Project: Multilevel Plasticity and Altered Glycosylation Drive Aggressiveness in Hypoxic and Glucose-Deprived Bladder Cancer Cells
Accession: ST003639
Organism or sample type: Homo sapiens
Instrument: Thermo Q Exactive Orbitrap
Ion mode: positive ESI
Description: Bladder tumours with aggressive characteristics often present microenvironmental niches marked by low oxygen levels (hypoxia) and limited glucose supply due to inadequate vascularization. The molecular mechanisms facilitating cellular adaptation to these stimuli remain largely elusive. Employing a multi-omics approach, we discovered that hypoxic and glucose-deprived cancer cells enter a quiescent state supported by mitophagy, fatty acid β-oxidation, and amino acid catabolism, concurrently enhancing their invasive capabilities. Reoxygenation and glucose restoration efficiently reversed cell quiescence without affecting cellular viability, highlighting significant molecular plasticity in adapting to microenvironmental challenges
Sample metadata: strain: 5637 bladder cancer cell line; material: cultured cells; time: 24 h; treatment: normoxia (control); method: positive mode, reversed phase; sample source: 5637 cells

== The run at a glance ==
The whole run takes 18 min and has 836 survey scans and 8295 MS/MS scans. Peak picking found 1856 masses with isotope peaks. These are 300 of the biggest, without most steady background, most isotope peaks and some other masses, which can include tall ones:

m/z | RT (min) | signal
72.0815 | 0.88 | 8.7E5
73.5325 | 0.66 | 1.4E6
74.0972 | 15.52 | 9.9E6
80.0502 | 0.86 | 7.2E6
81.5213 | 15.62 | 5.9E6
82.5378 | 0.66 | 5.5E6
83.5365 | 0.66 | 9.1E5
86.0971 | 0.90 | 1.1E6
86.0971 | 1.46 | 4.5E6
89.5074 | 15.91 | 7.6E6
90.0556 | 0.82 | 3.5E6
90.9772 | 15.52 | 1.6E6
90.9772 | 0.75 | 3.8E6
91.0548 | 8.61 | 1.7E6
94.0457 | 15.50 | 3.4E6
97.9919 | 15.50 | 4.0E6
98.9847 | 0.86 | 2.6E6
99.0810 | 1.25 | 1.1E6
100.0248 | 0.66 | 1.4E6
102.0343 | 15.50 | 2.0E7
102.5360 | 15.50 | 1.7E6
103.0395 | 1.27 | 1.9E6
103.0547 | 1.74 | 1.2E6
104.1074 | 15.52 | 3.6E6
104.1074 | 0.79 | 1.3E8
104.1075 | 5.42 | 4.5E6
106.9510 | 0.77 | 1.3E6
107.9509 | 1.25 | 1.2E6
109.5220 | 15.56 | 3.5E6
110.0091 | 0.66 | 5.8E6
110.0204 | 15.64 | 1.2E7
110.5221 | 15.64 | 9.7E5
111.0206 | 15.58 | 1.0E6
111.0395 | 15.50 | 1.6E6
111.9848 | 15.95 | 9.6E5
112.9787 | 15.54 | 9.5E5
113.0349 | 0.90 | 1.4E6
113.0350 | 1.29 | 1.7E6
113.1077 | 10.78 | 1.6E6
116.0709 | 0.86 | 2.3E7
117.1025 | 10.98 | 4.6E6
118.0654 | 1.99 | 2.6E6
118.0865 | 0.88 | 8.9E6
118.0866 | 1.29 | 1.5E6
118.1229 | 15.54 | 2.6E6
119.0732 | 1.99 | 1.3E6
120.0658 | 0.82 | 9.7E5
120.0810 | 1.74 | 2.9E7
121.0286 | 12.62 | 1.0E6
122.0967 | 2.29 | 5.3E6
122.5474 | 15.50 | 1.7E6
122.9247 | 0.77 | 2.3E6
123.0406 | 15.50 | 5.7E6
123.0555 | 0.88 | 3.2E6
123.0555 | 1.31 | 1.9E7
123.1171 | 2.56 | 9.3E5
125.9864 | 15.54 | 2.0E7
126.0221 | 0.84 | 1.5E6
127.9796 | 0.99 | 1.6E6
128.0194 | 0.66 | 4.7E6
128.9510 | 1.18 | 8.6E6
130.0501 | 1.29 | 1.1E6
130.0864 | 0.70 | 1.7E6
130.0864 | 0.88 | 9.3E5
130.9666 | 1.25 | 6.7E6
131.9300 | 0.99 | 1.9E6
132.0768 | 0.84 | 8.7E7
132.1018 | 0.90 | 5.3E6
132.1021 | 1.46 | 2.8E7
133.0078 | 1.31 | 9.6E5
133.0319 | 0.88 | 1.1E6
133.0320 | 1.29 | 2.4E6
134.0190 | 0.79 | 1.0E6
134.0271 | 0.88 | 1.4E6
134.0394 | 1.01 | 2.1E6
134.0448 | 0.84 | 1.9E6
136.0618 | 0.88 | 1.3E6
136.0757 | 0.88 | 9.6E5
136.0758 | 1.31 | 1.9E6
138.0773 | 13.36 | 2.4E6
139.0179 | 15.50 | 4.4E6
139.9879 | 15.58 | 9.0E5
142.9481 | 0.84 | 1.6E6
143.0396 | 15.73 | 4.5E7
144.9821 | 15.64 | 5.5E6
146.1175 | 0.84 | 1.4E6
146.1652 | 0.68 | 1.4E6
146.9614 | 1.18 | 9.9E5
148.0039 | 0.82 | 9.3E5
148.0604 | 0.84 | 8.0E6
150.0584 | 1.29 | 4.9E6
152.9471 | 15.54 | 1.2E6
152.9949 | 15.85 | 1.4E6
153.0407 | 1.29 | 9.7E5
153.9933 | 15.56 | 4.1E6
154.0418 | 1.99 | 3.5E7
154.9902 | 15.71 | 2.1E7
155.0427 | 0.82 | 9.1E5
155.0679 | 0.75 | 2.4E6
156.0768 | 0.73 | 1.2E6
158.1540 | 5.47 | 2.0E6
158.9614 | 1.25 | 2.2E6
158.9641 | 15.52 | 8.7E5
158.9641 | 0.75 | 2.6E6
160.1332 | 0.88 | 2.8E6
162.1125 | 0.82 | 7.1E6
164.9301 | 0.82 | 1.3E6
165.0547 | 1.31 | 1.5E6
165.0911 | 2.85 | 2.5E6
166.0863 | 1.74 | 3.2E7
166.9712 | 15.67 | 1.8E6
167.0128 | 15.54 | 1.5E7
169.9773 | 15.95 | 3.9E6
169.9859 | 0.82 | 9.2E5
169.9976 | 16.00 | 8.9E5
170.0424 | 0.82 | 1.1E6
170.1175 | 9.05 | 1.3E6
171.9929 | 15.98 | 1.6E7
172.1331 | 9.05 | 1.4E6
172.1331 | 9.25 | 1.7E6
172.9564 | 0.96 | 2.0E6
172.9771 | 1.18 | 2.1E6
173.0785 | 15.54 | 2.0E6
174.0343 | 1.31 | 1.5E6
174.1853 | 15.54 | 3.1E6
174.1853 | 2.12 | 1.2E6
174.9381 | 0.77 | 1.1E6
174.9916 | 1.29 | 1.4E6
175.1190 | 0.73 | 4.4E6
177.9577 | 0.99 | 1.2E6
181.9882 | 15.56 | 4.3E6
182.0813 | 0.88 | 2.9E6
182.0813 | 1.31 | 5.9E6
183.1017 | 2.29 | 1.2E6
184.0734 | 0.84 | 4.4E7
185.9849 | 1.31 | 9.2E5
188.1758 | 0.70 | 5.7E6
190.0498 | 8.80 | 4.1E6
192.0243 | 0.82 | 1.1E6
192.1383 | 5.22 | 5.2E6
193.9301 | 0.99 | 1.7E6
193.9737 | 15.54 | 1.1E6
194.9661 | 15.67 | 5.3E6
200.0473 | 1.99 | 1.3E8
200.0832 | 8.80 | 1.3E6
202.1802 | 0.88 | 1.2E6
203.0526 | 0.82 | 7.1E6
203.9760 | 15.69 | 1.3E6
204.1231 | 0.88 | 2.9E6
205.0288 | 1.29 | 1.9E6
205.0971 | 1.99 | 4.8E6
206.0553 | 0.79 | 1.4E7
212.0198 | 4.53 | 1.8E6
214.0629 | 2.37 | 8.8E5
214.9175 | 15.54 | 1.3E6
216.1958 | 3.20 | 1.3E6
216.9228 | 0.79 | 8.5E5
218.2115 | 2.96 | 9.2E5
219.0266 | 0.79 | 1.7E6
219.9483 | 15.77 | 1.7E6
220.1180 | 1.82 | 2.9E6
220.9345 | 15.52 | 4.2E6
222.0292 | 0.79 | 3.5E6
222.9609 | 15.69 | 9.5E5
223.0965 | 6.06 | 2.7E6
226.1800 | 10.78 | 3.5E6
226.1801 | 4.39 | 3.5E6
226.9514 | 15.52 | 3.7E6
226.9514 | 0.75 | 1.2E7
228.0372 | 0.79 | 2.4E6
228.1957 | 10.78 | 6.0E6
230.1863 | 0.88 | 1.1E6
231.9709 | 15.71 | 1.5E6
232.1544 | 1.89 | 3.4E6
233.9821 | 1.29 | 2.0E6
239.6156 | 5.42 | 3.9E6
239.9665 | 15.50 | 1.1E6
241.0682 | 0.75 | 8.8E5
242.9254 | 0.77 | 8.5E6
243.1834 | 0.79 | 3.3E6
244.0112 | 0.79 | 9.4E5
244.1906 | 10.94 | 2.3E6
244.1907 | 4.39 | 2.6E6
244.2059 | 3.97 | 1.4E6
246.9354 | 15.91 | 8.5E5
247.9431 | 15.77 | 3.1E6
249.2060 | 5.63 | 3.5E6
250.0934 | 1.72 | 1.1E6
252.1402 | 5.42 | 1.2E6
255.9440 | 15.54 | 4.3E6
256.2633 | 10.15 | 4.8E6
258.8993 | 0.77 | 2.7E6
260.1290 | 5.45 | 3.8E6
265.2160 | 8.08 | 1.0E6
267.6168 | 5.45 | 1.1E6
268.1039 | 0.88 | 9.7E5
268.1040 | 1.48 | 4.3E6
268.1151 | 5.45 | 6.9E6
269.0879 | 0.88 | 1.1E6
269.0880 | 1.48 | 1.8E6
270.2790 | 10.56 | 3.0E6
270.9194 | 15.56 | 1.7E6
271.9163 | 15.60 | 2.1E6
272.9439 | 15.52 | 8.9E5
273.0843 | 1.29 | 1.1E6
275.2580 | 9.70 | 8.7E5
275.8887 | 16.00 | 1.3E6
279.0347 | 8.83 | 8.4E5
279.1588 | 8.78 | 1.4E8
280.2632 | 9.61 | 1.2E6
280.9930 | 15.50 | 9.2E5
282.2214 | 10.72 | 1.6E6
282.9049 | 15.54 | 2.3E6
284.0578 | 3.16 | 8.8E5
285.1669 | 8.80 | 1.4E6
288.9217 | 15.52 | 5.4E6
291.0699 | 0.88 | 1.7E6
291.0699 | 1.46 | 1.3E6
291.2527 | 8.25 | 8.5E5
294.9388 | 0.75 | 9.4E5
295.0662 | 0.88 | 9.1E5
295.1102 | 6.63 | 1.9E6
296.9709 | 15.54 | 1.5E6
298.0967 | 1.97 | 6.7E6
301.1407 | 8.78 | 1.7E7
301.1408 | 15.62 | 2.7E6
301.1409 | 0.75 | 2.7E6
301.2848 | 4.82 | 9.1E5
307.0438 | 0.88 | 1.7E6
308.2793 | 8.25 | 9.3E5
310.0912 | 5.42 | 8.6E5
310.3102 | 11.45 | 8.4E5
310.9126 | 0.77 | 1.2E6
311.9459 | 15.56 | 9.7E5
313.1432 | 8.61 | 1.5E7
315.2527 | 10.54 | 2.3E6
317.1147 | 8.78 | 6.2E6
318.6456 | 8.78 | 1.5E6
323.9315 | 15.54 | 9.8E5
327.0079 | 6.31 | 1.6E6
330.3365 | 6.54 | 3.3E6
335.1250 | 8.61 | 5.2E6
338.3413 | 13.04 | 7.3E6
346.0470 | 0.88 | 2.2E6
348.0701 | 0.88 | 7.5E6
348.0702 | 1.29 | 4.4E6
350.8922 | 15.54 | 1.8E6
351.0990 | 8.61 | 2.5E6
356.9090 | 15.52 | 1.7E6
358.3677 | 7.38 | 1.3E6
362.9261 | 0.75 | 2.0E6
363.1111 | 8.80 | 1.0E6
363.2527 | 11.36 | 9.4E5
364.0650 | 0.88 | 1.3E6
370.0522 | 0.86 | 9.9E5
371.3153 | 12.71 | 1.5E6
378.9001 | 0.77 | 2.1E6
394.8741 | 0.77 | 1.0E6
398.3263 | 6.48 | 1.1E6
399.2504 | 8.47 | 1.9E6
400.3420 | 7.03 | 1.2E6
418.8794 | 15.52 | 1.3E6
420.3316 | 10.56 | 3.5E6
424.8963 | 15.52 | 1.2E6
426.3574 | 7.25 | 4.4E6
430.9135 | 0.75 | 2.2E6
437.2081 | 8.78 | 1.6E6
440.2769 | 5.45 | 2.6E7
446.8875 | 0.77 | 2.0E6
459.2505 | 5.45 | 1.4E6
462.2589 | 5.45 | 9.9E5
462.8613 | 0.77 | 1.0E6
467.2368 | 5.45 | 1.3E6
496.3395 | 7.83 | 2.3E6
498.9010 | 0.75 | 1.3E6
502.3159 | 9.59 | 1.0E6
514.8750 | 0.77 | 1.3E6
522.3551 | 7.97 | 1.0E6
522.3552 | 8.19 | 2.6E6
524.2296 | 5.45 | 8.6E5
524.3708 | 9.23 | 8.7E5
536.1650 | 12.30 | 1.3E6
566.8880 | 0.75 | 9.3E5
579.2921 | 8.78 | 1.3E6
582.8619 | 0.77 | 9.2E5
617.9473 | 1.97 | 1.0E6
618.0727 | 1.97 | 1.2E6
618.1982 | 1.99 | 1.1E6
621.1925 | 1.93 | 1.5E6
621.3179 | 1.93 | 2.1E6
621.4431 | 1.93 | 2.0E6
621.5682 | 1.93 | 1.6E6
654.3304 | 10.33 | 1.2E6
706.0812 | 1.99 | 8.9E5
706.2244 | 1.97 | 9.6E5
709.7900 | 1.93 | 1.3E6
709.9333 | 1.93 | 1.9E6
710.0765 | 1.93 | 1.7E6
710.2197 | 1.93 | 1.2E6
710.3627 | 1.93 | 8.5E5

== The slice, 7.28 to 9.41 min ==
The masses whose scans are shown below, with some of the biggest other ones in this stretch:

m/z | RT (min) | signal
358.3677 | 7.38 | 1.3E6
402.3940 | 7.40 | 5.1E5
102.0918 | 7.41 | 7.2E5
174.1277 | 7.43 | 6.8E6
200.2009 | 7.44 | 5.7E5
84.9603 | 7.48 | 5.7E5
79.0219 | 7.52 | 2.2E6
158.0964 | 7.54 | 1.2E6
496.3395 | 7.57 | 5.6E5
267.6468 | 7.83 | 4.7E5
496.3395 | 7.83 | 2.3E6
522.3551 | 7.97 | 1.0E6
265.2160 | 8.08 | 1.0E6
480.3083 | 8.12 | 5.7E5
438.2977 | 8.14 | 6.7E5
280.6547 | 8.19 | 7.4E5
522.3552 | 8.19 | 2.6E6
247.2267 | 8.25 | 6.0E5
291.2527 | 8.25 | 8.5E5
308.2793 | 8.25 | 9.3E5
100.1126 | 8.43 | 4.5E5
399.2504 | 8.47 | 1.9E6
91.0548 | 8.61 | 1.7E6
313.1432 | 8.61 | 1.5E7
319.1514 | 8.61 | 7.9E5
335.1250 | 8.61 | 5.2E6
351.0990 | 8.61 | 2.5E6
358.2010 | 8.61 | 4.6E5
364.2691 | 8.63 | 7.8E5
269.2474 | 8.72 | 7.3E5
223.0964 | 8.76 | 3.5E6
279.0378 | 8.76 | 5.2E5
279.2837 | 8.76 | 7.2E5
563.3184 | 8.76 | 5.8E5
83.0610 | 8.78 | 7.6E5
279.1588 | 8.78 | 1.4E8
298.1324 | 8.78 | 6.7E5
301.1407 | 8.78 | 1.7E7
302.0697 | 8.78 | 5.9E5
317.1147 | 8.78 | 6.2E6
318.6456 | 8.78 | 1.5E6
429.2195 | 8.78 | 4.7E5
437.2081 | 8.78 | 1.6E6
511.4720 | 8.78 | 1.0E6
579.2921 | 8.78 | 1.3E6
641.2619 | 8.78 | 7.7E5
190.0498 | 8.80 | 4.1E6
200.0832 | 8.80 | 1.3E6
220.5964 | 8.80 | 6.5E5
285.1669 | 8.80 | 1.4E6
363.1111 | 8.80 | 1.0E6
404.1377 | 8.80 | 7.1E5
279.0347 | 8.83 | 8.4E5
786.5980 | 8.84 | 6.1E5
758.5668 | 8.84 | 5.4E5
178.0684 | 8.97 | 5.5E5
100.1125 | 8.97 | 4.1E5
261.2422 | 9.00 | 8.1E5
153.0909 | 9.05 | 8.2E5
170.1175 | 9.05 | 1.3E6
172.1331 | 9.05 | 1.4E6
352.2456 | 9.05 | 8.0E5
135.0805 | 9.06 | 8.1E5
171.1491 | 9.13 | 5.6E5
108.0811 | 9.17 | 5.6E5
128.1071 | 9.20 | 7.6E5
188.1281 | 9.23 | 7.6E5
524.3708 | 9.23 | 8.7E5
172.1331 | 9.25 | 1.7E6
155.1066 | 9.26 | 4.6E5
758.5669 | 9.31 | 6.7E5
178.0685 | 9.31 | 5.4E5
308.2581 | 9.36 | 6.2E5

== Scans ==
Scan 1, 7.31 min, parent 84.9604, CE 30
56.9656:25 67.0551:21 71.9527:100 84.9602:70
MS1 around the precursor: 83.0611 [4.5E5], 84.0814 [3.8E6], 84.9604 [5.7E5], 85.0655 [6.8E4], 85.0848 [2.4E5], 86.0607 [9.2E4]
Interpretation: Likely inorganic or metal-containing ion.

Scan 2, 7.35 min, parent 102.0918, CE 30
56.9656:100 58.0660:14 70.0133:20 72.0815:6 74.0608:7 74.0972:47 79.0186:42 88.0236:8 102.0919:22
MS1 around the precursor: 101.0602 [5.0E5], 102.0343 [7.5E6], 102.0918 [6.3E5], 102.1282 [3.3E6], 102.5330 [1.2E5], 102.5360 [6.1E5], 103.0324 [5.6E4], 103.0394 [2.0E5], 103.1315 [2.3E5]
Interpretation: Mass differences fit CO to 74.0972. Small ions: 74.0972 C4H12N+, 74.0608 C3H8NO+, 72.0815 C4H10N+, 58.0660 C3H8N+. The spectrum may be mixed.

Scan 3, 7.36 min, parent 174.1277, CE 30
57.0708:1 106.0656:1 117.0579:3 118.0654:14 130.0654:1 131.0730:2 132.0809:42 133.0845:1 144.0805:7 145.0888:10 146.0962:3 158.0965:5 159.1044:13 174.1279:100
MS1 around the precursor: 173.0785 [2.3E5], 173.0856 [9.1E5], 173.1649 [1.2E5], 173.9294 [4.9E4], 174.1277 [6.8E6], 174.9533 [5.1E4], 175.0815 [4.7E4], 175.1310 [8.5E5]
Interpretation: Likely 2,2,4-Trimethyl-1,2-dihydroquinoline, CC1=CC(C)(C)Nc2ccccc21 (C12H15N, [M+H]+). Likely class: Quinolines and derivatives.
Candidates for C12H15N [M+H]+, with the chance of each: 2,2,4-Trimethyl-1,2-dihydroquinoline, CC1=CC(C)(C)Nc2ccccc21 88% | something else 12%

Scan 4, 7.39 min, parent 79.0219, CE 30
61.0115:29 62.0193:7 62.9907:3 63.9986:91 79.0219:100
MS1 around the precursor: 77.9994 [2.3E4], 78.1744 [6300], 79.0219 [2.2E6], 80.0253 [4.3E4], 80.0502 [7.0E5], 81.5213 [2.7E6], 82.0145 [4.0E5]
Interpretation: Tentative composition C2H7OS+.
Candidates for C2H6OS [M+H]+, with the chance of each: Dimethyl sulfoxide, C[S+](C)[O-] 41% | 2-Mercaptoethanol, OCCS 4% | something else 55%

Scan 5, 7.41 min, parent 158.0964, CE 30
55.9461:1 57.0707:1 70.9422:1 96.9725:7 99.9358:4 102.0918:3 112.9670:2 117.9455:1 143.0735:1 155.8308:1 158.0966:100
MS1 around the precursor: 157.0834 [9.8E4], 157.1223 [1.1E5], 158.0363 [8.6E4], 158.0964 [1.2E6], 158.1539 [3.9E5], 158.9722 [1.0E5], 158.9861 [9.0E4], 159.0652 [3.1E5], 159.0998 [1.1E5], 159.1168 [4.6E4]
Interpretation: Tentative composition C11H12N+. May be an in-source fragment.

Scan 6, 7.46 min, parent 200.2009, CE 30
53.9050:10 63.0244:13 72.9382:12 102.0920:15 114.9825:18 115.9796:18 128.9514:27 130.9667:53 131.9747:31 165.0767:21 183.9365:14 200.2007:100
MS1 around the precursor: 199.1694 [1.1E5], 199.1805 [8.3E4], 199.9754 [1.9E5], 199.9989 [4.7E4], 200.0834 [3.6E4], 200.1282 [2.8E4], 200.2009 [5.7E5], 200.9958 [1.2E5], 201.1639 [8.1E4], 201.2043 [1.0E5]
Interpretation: Tentative composition C12H26NO+. This scan alone may not settle the call. Some main peaks are unassigned, so the spectrum may be mixed.

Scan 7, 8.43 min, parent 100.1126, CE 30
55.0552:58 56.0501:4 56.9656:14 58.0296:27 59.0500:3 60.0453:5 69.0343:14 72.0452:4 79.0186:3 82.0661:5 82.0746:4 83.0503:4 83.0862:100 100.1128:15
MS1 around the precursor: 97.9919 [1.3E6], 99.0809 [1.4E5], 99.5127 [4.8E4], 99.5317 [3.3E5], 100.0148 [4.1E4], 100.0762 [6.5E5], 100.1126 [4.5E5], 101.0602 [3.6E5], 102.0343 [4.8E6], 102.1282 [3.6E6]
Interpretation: The ion is C6H14N+. Likely class: Organonitrogen compounds. This scan alone may not settle the call. The spectrum may be mixed.

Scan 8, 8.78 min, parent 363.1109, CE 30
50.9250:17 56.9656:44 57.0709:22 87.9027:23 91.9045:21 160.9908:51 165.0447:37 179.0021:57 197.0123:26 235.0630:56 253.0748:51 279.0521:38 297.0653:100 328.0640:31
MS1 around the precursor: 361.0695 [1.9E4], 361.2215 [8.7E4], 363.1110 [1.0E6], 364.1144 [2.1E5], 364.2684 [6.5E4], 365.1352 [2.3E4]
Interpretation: Tentative formulas, best first: C18H20ClN2O4+, score 0.15. Small ions: 57.0709 C4H9+.

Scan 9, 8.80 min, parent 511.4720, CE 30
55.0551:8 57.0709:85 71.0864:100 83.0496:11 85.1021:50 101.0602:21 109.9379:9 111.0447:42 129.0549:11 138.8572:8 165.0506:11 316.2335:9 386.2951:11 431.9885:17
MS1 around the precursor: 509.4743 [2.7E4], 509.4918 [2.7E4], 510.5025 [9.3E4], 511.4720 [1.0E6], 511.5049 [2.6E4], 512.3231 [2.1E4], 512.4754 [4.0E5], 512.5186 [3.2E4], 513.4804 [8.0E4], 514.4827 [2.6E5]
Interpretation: The ion is C32H63O4+. Likely class: Fatty Acyls.

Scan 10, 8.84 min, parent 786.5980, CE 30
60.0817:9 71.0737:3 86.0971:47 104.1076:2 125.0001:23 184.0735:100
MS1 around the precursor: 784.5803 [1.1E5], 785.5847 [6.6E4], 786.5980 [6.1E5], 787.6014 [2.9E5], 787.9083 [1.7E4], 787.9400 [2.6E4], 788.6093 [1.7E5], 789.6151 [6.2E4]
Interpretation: phosphatidylcholine; PC 36:2; C44H84NO8P; [M+H]+.

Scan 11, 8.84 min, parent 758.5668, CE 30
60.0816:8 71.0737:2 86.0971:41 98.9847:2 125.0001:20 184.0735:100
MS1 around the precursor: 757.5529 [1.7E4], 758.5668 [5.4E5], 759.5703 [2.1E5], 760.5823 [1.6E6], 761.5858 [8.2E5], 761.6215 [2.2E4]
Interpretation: PC 34:2, C42H80NO8P, [M+H]+; phosphatidylcholine by its class-specific fragments.

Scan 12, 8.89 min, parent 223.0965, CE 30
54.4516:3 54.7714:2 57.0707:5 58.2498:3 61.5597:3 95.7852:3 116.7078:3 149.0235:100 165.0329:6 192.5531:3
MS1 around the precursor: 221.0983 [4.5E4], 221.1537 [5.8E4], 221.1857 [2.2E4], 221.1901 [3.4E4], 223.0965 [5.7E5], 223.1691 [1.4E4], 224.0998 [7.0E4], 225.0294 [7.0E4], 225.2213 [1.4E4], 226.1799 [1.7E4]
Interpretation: The ion is C12H15O4+.
Candidates for C12H14O4 [M+H]+, with the chance of each: Monobutyl phthalate, CCCCOC(=O)c1ccccc1C(=O)O 14% | Diethyl phthalate, CCOC(=O)c1ccccc1C(=O)OCC 11% | something else 75%

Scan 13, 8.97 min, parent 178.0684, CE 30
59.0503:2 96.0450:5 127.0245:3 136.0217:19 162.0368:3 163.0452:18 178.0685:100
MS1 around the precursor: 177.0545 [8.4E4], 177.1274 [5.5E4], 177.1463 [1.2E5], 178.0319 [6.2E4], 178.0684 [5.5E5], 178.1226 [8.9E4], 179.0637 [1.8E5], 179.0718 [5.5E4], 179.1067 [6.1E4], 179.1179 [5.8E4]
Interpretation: Likely formula C10H11NS ([M+H]+, ion C10H12NS+).
Candidates for C10H11NS [M+H]+, with the chance of each: 2-propan-2-yl-1,3-benzothiazole, CC(C)c1nc2ccccc2s1 7% | 2-propan-2-ylthieno[2,3-b]pyridine, CC(C)c1cc2cccnc2s1 4% | something else 89%

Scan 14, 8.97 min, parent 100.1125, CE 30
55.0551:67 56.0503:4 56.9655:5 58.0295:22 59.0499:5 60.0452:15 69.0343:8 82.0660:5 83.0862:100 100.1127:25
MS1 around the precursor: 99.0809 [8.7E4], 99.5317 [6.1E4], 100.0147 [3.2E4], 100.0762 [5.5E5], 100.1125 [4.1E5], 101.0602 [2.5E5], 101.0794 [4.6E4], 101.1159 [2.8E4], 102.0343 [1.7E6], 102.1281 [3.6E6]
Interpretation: [M+H]+ of Cyclohexylamine (C6H13N); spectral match. NC1CCCCC1. (Organic nitrogen compounds / Organonitrogen compounds)

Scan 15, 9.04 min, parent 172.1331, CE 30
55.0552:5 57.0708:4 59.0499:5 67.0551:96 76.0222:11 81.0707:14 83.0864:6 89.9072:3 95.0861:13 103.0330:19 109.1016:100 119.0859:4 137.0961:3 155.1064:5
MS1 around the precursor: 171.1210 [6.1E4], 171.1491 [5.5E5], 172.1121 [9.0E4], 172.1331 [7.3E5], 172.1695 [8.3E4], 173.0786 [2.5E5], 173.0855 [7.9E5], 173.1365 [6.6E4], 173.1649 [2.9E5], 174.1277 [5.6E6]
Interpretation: The ion is C9H18NO2+.

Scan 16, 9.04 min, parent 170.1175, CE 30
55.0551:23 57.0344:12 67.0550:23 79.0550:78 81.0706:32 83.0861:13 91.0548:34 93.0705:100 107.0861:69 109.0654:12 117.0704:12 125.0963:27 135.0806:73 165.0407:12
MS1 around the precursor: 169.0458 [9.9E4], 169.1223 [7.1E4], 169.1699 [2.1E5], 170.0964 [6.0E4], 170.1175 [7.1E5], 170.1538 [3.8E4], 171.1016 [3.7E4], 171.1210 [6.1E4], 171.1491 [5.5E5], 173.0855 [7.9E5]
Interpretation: The ion is C9H16NO2+.

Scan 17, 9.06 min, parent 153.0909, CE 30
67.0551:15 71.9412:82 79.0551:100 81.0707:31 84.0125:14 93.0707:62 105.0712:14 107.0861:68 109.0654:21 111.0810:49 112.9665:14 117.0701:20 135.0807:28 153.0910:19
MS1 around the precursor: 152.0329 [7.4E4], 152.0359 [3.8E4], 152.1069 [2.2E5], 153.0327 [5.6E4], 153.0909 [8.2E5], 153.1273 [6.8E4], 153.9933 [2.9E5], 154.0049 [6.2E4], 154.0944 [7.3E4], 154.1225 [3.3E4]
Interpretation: The ion is C9H13O2+.

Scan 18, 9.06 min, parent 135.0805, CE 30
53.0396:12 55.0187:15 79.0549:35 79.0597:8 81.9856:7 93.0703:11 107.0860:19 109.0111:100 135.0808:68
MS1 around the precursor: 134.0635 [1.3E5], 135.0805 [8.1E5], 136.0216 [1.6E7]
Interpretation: The ion is C9H11O+.

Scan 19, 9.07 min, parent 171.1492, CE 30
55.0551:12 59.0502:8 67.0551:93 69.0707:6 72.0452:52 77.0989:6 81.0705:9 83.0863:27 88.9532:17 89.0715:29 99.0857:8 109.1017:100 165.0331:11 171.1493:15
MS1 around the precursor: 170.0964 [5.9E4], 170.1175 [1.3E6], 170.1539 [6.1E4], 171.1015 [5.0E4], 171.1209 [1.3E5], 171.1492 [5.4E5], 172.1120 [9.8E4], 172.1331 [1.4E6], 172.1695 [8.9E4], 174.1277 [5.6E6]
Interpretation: Likely formula C9H18N2O ([M+H]+, ion C9H19N2O+).

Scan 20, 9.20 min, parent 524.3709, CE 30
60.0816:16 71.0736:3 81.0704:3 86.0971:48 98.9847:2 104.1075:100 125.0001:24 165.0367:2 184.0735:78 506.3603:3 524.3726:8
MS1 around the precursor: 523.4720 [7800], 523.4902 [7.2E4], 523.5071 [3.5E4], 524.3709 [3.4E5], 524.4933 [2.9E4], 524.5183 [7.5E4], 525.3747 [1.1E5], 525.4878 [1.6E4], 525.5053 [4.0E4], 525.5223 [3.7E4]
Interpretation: [M+H]+ of LPC 18:0, C26H54NO7P (rule-based lipid annotation).

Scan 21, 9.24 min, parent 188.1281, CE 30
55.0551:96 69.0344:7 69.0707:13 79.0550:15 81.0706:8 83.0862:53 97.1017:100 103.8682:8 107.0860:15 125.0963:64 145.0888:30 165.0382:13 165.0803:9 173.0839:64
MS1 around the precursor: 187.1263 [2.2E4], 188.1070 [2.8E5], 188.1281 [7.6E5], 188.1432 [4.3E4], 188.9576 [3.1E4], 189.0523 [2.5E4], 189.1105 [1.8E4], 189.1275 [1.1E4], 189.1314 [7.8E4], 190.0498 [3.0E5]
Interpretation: The ion is C9H18NO3+.

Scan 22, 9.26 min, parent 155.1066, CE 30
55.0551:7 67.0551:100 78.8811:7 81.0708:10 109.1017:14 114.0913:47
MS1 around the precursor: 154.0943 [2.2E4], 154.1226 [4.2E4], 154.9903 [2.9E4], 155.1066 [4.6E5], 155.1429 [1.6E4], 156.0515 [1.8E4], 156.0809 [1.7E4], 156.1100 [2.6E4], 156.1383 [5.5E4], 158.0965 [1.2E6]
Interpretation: Likely formula C9H14O2 ([M+H]+, ion C9H15O2+).

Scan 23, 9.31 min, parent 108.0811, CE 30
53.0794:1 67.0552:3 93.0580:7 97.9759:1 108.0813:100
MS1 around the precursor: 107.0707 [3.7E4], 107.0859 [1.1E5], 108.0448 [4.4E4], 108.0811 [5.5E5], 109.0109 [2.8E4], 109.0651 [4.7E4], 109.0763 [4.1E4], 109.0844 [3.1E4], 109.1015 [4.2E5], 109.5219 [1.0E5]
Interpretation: Tentative composition C7H10N+.

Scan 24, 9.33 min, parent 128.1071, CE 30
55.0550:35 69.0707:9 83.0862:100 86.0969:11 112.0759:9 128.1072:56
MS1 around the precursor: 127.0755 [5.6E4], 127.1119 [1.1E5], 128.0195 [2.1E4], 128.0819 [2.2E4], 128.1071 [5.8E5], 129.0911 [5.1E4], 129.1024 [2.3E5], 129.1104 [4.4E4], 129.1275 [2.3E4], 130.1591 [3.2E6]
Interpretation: The ion is C7H14NO+.

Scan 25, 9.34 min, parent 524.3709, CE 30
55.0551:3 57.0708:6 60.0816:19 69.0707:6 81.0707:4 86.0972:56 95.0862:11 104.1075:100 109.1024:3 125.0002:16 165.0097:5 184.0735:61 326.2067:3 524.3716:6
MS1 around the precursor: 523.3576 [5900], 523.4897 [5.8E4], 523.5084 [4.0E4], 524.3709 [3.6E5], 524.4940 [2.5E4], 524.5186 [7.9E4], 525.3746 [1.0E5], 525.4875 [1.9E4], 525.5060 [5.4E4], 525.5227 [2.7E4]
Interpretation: LPC 18:0, C26H54NO7P, [M+H]+; lysophosphatidylcholine by its class-specific fragments.

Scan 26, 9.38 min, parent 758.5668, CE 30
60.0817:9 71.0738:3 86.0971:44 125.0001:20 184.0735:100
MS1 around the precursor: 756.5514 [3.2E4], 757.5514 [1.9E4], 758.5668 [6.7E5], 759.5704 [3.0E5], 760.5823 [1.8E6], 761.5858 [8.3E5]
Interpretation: PC 34:2, C42H80NO8P, [M+H]+; phosphatidylcholine by its class-specific fragments.

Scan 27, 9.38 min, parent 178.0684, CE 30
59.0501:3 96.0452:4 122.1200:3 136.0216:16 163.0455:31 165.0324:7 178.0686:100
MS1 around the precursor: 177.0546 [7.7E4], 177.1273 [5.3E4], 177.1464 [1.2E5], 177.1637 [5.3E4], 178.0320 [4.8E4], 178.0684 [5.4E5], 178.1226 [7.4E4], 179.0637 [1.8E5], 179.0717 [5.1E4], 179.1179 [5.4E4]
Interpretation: The ion is C10H12NS+.

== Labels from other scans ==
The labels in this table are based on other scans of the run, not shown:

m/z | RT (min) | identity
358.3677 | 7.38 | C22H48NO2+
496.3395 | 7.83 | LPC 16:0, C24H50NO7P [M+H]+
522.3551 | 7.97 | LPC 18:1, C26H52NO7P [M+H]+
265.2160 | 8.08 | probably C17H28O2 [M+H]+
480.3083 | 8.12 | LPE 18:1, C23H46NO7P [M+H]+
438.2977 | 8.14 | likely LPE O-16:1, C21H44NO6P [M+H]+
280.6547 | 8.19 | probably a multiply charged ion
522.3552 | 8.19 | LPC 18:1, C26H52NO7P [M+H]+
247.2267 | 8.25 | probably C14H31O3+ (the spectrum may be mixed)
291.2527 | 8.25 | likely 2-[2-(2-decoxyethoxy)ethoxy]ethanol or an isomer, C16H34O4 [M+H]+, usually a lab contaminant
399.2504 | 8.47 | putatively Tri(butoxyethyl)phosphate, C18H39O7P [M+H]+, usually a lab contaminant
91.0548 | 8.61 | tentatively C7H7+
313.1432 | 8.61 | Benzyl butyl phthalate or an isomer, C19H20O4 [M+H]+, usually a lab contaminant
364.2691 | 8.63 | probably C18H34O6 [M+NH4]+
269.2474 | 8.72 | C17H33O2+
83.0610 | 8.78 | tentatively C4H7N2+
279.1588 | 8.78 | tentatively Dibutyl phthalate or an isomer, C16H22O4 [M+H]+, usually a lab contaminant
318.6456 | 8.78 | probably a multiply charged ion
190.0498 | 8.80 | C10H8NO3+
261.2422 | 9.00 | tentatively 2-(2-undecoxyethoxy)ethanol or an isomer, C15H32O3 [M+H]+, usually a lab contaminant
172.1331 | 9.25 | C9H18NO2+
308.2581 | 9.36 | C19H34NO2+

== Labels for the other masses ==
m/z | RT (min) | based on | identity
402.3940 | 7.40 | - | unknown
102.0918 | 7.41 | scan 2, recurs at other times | unknown (perhaps background, or a peak's tail)
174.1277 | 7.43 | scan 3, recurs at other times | likely 2,2,4-Trimethyl-1,2-dihydroquinoline, C12H15N [M+H]+, usually a lab contaminant (perhaps background, or a peak's tail)
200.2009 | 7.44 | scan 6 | tentatively C12H26NO+ (the spectrum may be mixed)
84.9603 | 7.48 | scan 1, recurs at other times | probably an inorganic or metal-containing ion (perhaps background, or a peak's tail)
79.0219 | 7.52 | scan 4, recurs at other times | tentatively C2H7OS+ (perhaps background, or a peak's tail)
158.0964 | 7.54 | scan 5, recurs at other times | tentatively C11H12N+ (perhaps background, or a peak's tail)
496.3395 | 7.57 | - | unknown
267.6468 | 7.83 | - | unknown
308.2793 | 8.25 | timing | probably [M+NH4]+ of the molecule that gives 291.2527 (likely 2-[2-(2-decoxyethoxy)ethoxy]ethanol or an isomer), usually a lab contaminant
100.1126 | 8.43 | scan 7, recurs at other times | probably C6H14N+ (the spectrum may be mixed) (perhaps background, or a peak's tail)
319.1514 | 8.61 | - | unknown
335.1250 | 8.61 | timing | probably [M+Na]+ of the molecule that gives 313.1432 (Benzyl butyl phthalate or an isomer), usually a lab contaminant
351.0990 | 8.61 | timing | probably [M+K]+ of the molecule that gives 313.1432 (Benzyl butyl phthalate or an isomer), usually a lab contaminant
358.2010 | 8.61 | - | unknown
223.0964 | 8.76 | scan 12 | C12H15O4+
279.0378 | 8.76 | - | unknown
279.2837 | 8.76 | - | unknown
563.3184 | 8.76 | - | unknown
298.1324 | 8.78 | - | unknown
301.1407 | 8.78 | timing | probably [M+Na]+ of the molecule that gives 279.1588 (tentatively Dibutyl phthalate or an isomer), usually a lab contaminant
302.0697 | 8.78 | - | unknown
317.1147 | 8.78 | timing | probably [M+K]+ of the molecule that gives 279.1588 (tentatively Dibutyl phthalate or an isomer), usually a lab contaminant
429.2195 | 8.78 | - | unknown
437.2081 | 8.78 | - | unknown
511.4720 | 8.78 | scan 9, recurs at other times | C32H63O4+ (perhaps background, or a peak's tail)
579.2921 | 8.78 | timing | probably [2M+Na]+ of the molecule that gives 279.1588 (tentatively Dibutyl phthalate or an isomer), usually a lab contaminant
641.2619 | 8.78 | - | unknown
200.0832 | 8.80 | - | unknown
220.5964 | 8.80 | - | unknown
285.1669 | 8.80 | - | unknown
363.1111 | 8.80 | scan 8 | unknown
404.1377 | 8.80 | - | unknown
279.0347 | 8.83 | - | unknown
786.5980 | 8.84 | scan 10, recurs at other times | PC 36:2, C44H84NO8P [M+H]+ (perhaps background, or a peak's tail)
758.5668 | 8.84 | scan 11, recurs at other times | PC 34:2, C42H80NO8P [M+H]+ (perhaps background, or a peak's tail)
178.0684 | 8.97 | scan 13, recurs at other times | probably C10H11NS [M+H]+ (perhaps background, or a peak's tail)
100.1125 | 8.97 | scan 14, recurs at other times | putatively Cyclohexylamine, C6H13N [M+H]+, usually a lab contaminant (perhaps background, or a peak's tail)
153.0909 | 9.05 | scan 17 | C9H13O2+
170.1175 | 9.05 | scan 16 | C9H16NO2+
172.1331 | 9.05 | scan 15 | C9H18NO2+
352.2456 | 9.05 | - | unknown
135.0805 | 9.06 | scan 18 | probably C9H11O+
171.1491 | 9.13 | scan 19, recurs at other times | probably C9H18N2O [M+H]+ (perhaps background, or a peak's tail)
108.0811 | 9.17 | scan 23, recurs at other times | tentatively C7H10N+ (perhaps background, or a peak's tail)
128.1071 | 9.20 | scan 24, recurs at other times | C7H14NO+ (perhaps background, or a peak's tail)
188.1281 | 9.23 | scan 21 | C9H18NO3+
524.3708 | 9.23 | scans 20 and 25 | LPC 18:0, C26H54NO7P [M+H]+
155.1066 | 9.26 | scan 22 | probably C9H14O2 [M+H]+
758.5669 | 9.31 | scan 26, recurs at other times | PC 34:2, C42H80NO8P [M+H]+ (perhaps background, or a peak's tail)
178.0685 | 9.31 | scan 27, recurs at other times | C10H12NS+ (perhaps background, or a peak's tail)

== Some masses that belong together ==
- At 8.25 min, 2 masses probably come from one molecule, likely 2-[2-(2-decoxyethoxy)ethoxy]ethanol or an isomer (C16H34O4), usually a lab contaminant: 291.2527 [M+H]+ and 308.2793 [M+NH4]+.
- At 8.61 min, 3 masses probably come from one molecule, Benzyl butyl phthalate or an isomer (C19H20O4), usually a lab contaminant: 313.1432 [M+H]+, 335.1250 [M+Na]+ and 351.0990 [M+K]+.
- At 8.78 min, 4 masses probably come from one molecule, tentatively Dibutyl phthalate or an isomer (C16H22O4), usually a lab contaminant: 279.1588 [M+H]+, 301.1407 [M+Na]+, 317.1147 [M+K]+ and 579.2921 [2M+Na]+.